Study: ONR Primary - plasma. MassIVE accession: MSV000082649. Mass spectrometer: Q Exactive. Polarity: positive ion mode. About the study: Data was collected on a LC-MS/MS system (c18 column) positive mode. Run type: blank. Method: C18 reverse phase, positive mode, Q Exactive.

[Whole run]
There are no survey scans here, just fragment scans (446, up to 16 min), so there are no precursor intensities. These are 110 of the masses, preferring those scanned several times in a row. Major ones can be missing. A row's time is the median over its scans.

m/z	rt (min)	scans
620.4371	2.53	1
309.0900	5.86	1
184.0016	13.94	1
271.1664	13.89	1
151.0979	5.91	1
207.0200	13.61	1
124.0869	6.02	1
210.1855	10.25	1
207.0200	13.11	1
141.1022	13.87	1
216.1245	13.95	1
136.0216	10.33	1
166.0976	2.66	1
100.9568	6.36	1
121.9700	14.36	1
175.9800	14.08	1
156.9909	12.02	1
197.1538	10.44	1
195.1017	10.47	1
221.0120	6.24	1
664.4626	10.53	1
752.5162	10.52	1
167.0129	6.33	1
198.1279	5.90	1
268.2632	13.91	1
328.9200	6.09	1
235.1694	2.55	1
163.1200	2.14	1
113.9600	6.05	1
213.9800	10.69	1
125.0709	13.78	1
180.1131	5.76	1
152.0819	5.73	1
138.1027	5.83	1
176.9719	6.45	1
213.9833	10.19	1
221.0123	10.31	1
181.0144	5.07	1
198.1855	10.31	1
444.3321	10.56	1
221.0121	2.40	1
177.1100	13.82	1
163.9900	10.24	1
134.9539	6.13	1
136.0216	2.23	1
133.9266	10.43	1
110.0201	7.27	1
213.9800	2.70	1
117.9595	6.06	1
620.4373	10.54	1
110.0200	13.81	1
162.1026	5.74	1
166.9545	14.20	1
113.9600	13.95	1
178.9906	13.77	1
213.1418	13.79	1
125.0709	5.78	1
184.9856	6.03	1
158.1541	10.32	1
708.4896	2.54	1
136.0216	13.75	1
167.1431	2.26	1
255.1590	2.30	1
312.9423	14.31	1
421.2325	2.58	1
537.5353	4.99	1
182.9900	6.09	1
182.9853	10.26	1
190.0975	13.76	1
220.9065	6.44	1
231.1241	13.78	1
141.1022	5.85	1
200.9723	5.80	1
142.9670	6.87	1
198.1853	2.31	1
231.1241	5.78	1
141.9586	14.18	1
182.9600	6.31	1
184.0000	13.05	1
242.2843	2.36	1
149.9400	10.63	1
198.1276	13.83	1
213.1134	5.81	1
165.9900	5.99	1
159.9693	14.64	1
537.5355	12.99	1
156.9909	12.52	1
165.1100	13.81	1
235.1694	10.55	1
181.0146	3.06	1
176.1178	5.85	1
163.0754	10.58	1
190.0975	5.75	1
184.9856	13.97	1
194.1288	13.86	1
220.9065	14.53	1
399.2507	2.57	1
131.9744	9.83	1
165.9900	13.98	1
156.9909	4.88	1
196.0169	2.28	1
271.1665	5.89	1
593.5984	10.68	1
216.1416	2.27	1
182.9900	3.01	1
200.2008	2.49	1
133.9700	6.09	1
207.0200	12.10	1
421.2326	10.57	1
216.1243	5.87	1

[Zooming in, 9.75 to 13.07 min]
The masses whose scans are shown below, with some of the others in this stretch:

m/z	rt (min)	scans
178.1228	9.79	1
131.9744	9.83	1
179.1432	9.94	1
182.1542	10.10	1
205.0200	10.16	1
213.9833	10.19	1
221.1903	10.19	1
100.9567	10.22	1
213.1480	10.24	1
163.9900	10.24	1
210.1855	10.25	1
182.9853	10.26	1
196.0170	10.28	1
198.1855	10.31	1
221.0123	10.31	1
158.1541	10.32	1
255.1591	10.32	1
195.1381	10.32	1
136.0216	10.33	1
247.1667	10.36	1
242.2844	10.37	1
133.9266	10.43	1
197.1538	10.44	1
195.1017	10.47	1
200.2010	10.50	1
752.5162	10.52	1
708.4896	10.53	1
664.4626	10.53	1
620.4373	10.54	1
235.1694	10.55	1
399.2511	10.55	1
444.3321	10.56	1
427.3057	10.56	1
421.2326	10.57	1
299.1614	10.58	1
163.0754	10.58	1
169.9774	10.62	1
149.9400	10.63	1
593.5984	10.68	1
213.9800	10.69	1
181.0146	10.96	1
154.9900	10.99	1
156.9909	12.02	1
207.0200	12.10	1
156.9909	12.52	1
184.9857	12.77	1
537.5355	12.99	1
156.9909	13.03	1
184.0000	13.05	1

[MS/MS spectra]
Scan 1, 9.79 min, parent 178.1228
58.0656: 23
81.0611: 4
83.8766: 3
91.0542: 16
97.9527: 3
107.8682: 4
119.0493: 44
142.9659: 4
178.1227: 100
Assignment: Ion formula C11H16NO+; adduct and structure open.
Ranked candidates for C11H16NO [M]+:
  (3-formylphenyl)methyl-trimethylazanium, C[N+](C)(C)Cc1cccc(C=O)c1, p=0.17
  (2-formylphenyl)methyl-trimethylazanium, C[N+](C)(C)Cc1ccccc1C=O, p=0.17
  trimethyl(phenacyl)azanium, C[N+](C)(C)CC(=O)c1ccccc1, p=0.16
  (4-formylphenyl)methyl-trimethylazanium, C[N+](C)(C)Cc1ccc(C=O)cc1, p=0.04
  other, p=0.46
Fragment ions:
  178.1227 C11H16NO+ precursor
  119.0493 C8H7O+ loss of C3H9N
  91.0542 C7H7+ loss of C4H9NO
  58.0656 C3H8N+

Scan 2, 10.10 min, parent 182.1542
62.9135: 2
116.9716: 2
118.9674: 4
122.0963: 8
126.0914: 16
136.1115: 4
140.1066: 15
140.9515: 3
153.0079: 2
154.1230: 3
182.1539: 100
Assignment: Ion formula C11H20NO+; adduct and structure open.
Fragment ions:
  182.1539 C11H20NO+ precursor
  154.1230 C9H16NO+ loss of C2H4
  140.1066 C8H14NO+ loss of C3H6
  136.1115 C9H14N+ loss of C2H6O
  126.0914 C7H12NO+ loss of C4H8
  122.0963 C8H12N+ loss of C3H8O

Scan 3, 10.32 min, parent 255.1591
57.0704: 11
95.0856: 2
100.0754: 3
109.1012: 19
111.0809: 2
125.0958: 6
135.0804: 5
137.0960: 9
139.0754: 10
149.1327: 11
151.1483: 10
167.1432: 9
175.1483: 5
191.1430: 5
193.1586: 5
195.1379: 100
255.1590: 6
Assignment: Ion formula C14H23O4+; adduct and structure open.
Fragment ions:
  255.1590 C14H23O4+ precursor
  195.1379 C12H19O2+ loss of C2H4O2
  193.1586 C13H21O+ loss of CH2O3
  191.1430 C13H19O+ loss of CH2O2 + H2O
  175.1483 C13H19+ loss of CH4O4
  167.1432 C11H19O+ loss of C3H4O3
  151.1483 C11H19+
  149.1327 C11H17+
  139.0754 C8H11O2+
  137.0960 C9H13O+
  135.0804 C9H11O+
  125.0958 C8H13O+
  109.1012 C8H13+
  57.0704 C4H9+

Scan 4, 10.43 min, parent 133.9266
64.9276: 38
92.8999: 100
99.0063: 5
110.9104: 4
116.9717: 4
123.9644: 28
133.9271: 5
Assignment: Reads as inorganic or metal-containing ion.

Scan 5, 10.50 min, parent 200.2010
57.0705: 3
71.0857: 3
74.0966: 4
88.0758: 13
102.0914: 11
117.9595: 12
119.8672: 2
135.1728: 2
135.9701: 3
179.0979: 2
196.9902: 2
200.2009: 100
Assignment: Ion C12H26NO+, likely [M+H]+ of C12H25NO; structure open. Likely class: Fatty Acyls.
Ranked candidates for C12H25NO [M+H]+:
  N,N-diethyloctanamide, CCCCCCCC(=O)N(CC)CC, p=0.09
  Dodecanamide, CCCCCCCCCCCC(N)=O, p=0.07
  other, p=0.84
Fragment ions:
  200.2009 C12H26NO+ precursor
  102.0914 C5H12NO+ loss of C7H14
  88.0758 C4H10NO+
  74.0966 C4H12N+
  71.0857 C5H11+
  57.0705 C4H9+

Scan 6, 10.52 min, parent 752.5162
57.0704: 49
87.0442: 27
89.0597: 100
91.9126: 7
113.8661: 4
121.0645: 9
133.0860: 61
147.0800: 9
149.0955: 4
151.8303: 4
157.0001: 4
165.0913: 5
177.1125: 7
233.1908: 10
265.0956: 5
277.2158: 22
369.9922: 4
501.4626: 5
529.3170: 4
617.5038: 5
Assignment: [M+NH4]+ of C38H70O13; a weak lead is CC(C)(C)CC(C)(C)c1ccc(OCCOCCOCCOCCOCCOCCOCCOCCOCCOCCOCCOCCO)cc1 or something close to it. Likely class: Benzene and substituted derivatives.
Ranked candidates for C38H70O13 [M+NH4]+:
  CC(C)(C)CC(C)(C)c1ccc(OCCOCCOCCOCCOCCOCCOCCOCCOCCOCCOCCOCCO)cc1, p=0.43
  CCCCCCCCc1ccc(OCCOCCOCCOCCOCCOCCOCCOCCOCCOCCOCCOCCO)cc1, p=0.04
  other, p=0.53
Fragment ions:
  277.2158 C18H29O2+
  233.1908 C16H25O+
  177.1125 C8H17O4+
  165.0913 C10H13O2+
  149.0955 C10H13O+
  147.0800 C10H11O+
  133.0860 C6H13O3+
  121.0645 C8H9O+
  89.0597 C4H9O2+
  87.0442 C4H7O2+
  57.0704 C4H9+

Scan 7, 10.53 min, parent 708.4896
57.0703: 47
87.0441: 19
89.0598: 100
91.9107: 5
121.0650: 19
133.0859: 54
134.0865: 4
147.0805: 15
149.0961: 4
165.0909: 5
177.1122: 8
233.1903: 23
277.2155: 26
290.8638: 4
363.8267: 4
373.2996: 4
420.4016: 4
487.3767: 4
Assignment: [M+NH4]+ of C36H66O12; a weak lead is Octoxynol-11, CC(C)(C)CC(C)(C)c1ccc(OCCOCCOCCOCCOCCOCCOCCOCCOCCOCCOCCO)cc1 or something close to it. Likely class: Benzene and substituted derivatives.
Ranked candidates for C36H66O12 [M+NH4]+:
  Octoxynol-11, CC(C)(C)CC(C)(C)c1ccc(OCCOCCOCCOCCOCCOCCOCCOCCOCCOCCOCCO)cc1, p=0.44
  CCCCCCCCc1ccc(OCCOCCOCCOCCOCCOCCOCCOCCOCCOCCOCCO)cc1, p=0.03
  other, p=0.53
Fragment ions:
  277.2155 C18H29O2+
  233.1903 C16H25O+
  177.1122 C8H17O4+
  165.0909 C10H13O2+
  149.0961 C10H13O+
  147.0805 C10H11O+
  133.0859 C6H13O3+
  121.0650 C8H9O+
  89.0598 C4H9O2+
  87.0441 C4H7O2+
  57.0703 C4H9+

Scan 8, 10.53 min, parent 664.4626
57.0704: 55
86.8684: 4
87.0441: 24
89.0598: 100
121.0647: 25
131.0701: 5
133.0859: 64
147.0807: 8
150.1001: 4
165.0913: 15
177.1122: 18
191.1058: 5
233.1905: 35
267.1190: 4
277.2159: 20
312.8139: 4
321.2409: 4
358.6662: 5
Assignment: [M+NH4]+ of C34H62O11; a weak lead is Oxtoxynol-10, CC(C)(C)CC(C)(C)c1ccc(OCCOCCOCCOCCOCCOCCOCCOCCOCCOCCO)cc1 or something close to it.
Ranked candidates for C34H62O11 [M+NH4]+:
  Oxtoxynol-10, CC(C)(C)CC(C)(C)c1ccc(OCCOCCOCCOCCOCCOCCOCCOCCOCCOCCO)cc1, p=0.29
  CCCCCCCCc1ccc(OCCOCCOCCOCCOCCOCCOCCOCCOCCOCCO)cc1, p=0.10
  other, p=0.61
Fragment ions:
  277.2159 C18H29O2+
  233.1905 C16H25O+
  191.1058 C12H15O2+
  177.1122 C8H17O4+
  165.0913 C10H13O2+
  147.0807 C10H11O+
  133.0859 C6H13O3+
  131.0701 C6H11O3+
  121.0647 C8H9O+
  89.0598 C4H9O2+
  87.0441 C4H7O2+
  57.0704 C4H9+

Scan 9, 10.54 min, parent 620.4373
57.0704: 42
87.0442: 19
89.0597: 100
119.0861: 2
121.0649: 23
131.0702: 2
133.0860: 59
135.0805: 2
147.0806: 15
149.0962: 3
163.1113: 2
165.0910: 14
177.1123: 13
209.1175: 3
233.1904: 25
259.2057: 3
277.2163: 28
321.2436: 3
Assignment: [M+NH4]+ of C32H58O10; a weak lead is Igepal CA, CC(C)(C)CC(C)(C)c1ccc(OCCOCCOCCOCCOCCOCCOCCOCCOCCO)cc1 or something close to it.
Ranked candidates for C32H58O10 [M+NH4]+:
  Igepal CA, CC(C)(C)CC(C)(C)c1ccc(OCCOCCOCCOCCOCCOCCOCCOCCOCCO)cc1, p=0.30
  CCCCCCCCc1ccc(OCCOCCOCCOCCOCCOCCOCCOCCOCCO)cc1, p=0.10
  other, p=0.60
Fragment ions:
  277.2163 C18H29O2+
  233.1904 C16H25O+
  177.1123 C8H17O4+
  165.0910 C10H13O2+
  147.0806 C10H11O+
  133.0860 C6H13O3+
  121.0649 C8H9O+
  89.0597 C4H9O2+
  87.0442 C4H7O2+
  57.0704 C4H9+

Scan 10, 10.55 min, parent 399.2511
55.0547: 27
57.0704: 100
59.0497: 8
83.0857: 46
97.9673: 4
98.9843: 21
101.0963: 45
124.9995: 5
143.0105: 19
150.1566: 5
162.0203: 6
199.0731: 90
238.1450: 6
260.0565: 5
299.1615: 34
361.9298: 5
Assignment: Tri(butoxyethyl)phosphate, CCCCOCCOP(=O)(OCCOCCCC)OCCOCCCC or a close isomer (C18H39O7P, [M+H]+).
Ranked candidates for C18H39O7P [M+H]+:
  Tri(butoxyethyl)phosphate, CCCCOCCOP(=O)(OCCOCCCC)OCCOCCCC, p=0.48
  other, p=0.52
Fragment ions:
  299.1615 C12H28O6P+
  199.0731 C6H16O5P+
  143.0105 C2H8O5P+
  124.9995 C2H6O4P+
  101.0963 C6H13O+
  98.9843 H4O4P+
  83.0857 C6H11+
  59.0497 C3H7O+
  57.0704 C4H9+
  55.0547 C4H7+

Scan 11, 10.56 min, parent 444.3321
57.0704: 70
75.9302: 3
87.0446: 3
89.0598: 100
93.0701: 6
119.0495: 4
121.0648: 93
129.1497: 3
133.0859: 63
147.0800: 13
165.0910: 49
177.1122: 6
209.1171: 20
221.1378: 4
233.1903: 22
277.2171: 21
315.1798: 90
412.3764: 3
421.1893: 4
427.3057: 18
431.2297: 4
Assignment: Likely CC(C)(C)CC(C)(C)c1ccc(OCCOCCOCCOCCOCCO)cc1 (C24H42O6, [M+NH4]+). Likely class: Benzene and substituted derivatives.
Ranked candidates for C24H42O6 [M+NH4]+:
  CC(C)(C)CC(C)(C)c1ccc(OCCOCCOCCOCCOCCO)cc1, p=0.77
  other, p=0.23
Fragment ions:
  427.3057 C24H43O6+ loss of NH3
  315.1798 C16H27O6+
  233.1903 C16H25O+
  209.1171 C12H17O3+
  165.0910 C10H13O2+
  147.0800 C10H11O+
  121.0648 C8H9O+
  93.0701 C7H9+
  57.0704 C4H9+

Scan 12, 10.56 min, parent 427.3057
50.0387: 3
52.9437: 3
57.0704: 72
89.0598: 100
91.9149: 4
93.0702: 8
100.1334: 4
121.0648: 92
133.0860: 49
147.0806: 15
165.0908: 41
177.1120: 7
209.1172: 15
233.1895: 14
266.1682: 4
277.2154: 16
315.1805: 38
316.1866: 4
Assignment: Elutes with scan 11, and the two masses fit one molecule, C24H42O6, as [M+NH4]+ there and [M+H]+ here. [M+H]+ of C24H42O6; a weak lead is CC(C)(C)CC(C)(C)c1ccc(OCCOCCOCCOCCOCCO)cc1 or something close to it.
Ranked candidates for C24H42O6 [M+H]+:
  CC(C)(C)CC(C)(C)c1ccc(OCCOCCOCCOCCOCCO)cc1, p=0.40
  other, p=0.60
Fragment ions:
  315.1805 C16H27O6+
  277.2154 C18H29O2+
  233.1895 C16H25O+
  209.1172 C12H17O3+
  165.0908 C10H13O2+
  147.0806 C10H11O+
  121.0648 C8H9O+
  93.0702 C7H9+
  57.0704 C4H9+

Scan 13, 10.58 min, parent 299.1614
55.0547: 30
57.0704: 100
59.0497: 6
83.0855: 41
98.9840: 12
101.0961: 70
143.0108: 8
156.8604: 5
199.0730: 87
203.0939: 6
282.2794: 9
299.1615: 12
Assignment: Level 2: Bis(2-butoxyethyl) hydrogen phosphate | C12H27O6P | [M+H]+ | CCCCOCCOP(=O)(O)OCCOCCCC Isomers are not excluded.
Fragment ions:
  299.1615 C12H28O6P+ precursor
  199.0730 C6H16O5P+
  143.0108 C2H8O5P+
  101.0961 C6H13O+
  98.9840 H4O4P+
  83.0855 C6H11+
  59.0497 C3H7O+
  57.0704 C4H9+
  55.0547 C4H7+

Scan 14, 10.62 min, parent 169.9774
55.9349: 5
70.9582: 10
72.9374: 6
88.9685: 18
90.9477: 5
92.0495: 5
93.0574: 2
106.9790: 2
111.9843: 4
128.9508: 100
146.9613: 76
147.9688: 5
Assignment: Reads as inorganic or metal-containing ion.

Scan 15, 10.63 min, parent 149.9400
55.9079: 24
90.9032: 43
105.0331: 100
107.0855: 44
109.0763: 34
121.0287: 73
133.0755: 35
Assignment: Unassigned.

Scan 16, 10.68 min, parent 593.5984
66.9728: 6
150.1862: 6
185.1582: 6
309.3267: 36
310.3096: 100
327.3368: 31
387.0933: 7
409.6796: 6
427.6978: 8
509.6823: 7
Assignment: [M+H]+ of C38H76N2O2; probably CCCCCCCCCCCCCCCCCC(=O)NCCNC(=O)CCCCCCCCCCCCCCCCC or a near isomer.
Fragment ions:
  327.3368 C20H43N2O+
  310.3096 C20H40NO+
  309.3267 C20H41N2+

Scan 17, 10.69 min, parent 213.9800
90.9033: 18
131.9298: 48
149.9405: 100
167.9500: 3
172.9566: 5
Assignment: Reads as inorganic or metal-containing ion.

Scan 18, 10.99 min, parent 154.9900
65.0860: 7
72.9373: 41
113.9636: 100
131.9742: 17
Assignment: Reads as inorganic or metal-containing ion.

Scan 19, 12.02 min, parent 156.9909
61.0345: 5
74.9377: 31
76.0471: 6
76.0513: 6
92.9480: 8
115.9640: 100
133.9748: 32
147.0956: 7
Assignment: Reads as inorganic or metal-containing ion.

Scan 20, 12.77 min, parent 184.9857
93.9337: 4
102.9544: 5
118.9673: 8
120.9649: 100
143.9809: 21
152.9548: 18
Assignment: Reads as inorganic or metal-containing ion.

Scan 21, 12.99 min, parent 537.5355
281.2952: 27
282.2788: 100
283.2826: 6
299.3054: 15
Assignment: [M+H]+ of C34H68N2O2; a weak lead is N-[2-(hexadecanoylamino)ethyl]hexadecanamide, CCCCCCCCCCCCCCCC(=O)NCCNC(=O)CCCCCCCCCCCCCCC or something close to it. Likely class: Fatty Acyls.
Ranked candidates for C34H68N2O2 [M+H]+:
  N-[2-(hexadecanoylamino)ethyl]hexadecanamide, CCCCCCCCCCCCCCCC(=O)NCCNC(=O)CCCCCCCCCCCCCCC, p=0.40
  other, p=0.60
Fragment ions:
  299.3054 C18H39N2O+
  282.2788 C18H36NO+
  281.2952 C18H37N2+

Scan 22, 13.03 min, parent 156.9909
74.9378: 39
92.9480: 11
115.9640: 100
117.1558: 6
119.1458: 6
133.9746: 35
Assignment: Reads as inorganic or metal-containing ion.

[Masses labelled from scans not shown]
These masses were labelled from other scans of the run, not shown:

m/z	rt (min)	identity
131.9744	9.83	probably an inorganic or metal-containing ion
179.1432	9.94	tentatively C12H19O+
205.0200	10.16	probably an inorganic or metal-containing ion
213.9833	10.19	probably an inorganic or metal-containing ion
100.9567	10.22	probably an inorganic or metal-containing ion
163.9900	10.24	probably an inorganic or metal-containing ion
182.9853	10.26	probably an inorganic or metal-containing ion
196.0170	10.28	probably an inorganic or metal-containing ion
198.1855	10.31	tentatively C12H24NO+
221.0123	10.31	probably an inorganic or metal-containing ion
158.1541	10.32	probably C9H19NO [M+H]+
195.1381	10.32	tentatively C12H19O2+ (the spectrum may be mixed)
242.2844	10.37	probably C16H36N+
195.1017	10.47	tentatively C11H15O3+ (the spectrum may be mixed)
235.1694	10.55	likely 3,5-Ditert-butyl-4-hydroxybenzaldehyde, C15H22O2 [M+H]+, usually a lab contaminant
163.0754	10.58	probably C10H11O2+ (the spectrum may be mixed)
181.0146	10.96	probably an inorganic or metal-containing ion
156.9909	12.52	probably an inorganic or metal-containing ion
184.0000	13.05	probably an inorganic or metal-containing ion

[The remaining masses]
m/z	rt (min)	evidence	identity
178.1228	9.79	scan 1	C11H16NO+
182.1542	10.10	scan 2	C11H20NO+
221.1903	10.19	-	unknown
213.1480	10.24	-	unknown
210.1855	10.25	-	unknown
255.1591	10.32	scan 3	C14H23O4+
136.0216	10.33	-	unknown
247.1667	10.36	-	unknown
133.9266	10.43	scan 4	probably an inorganic or metal-containing ion
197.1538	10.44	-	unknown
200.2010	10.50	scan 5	probably C12H25NO [M+H]+
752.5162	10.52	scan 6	tentatively CC(C)(C)CC(C)(C)c1ccc(OCCOCCOCCOCCOCCOCCOCCOCCOCCOCCOCCOCCO)cc1 or an isomer, C38H70O13 [M+NH4]+, usually a lab contaminant
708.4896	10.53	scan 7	tentatively Octoxynol-11 or an isomer, C36H66O12 [M+NH4]+, usually a lab contaminant
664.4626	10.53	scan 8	tentatively Oxtoxynol-10 or an isomer, C34H62O11 [M+NH4]+, usually a lab contaminant
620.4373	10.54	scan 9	tentatively Igepal CA or an isomer, C32H58O10 [M+NH4]+, usually a lab contaminant
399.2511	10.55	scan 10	Tri(butoxyethyl)phosphate or an isomer, C18H39O7P [M+H]+, usually a lab contaminant
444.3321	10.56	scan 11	likely CC(C)(C)CC(C)(C)c1ccc(OCCOCCOCCOCCOCCO)cc1, C24H42O6 [M+NH4]+, usually a lab contaminant
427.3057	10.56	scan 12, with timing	probably [M+H]+ of the molecule that gives 444.3321 (likely CC(C)(C)CC(C)(C)c1ccc(OCCOCCOCCOCCOCCO)cc1), usually a lab contaminant
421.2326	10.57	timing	probably [M+Na]+ of the molecule that gives 399.2511 (Tri(butoxyethyl)phosphate or an isomer), usually a lab contaminant
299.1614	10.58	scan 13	putatively Bis(2-butoxyethyl) hydrogen phosphate, C12H27O6P [M+H]+, usually a lab contaminant
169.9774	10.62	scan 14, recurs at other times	probably an inorganic or metal-containing ion (perhaps background, or a peak's tail)
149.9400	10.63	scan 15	unknown
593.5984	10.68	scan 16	likely CCCCCCCCCCCCCCCCCC(=O)NCCNC(=O)CCCCCCCCCCCCCCCCC or an isomer, C38H76N2O2 [M+H]+, usually a lab contaminant
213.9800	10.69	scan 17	probably an inorganic or metal-containing ion
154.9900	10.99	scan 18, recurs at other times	probably an inorganic or metal-containing ion (perhaps background, or a peak's tail)
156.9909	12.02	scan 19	probably an inorganic or metal-containing ion
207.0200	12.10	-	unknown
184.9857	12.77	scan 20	probably an inorganic or metal-containing ion
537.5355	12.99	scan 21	tentatively N-[2-(hexadecanoylamino)ethyl]hexadecanamide or an isomer, C34H68N2O2 [M+H]+, usually a lab contaminant
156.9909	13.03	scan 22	probably an inorganic or metal-containing ion

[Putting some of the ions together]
- At 10.55 min, 2 masses probably come from one molecule, Tri(butoxyethyl)phosphate or an isomer (C18H39O7P), usually a lab contaminant: 399.2511 [M+H]+ and 421.2326 [M+Na]+.
- At 10.56 min, 2 masses probably come from one molecule, likely CC(C)(C)CC(C)(C)c1ccc(OCCOCCOCCOCCOCCO)cc1 (C24H42O6), usually a lab contaminant: 444.3321 [M+NH4]+ and 427.3057 [M+H]+.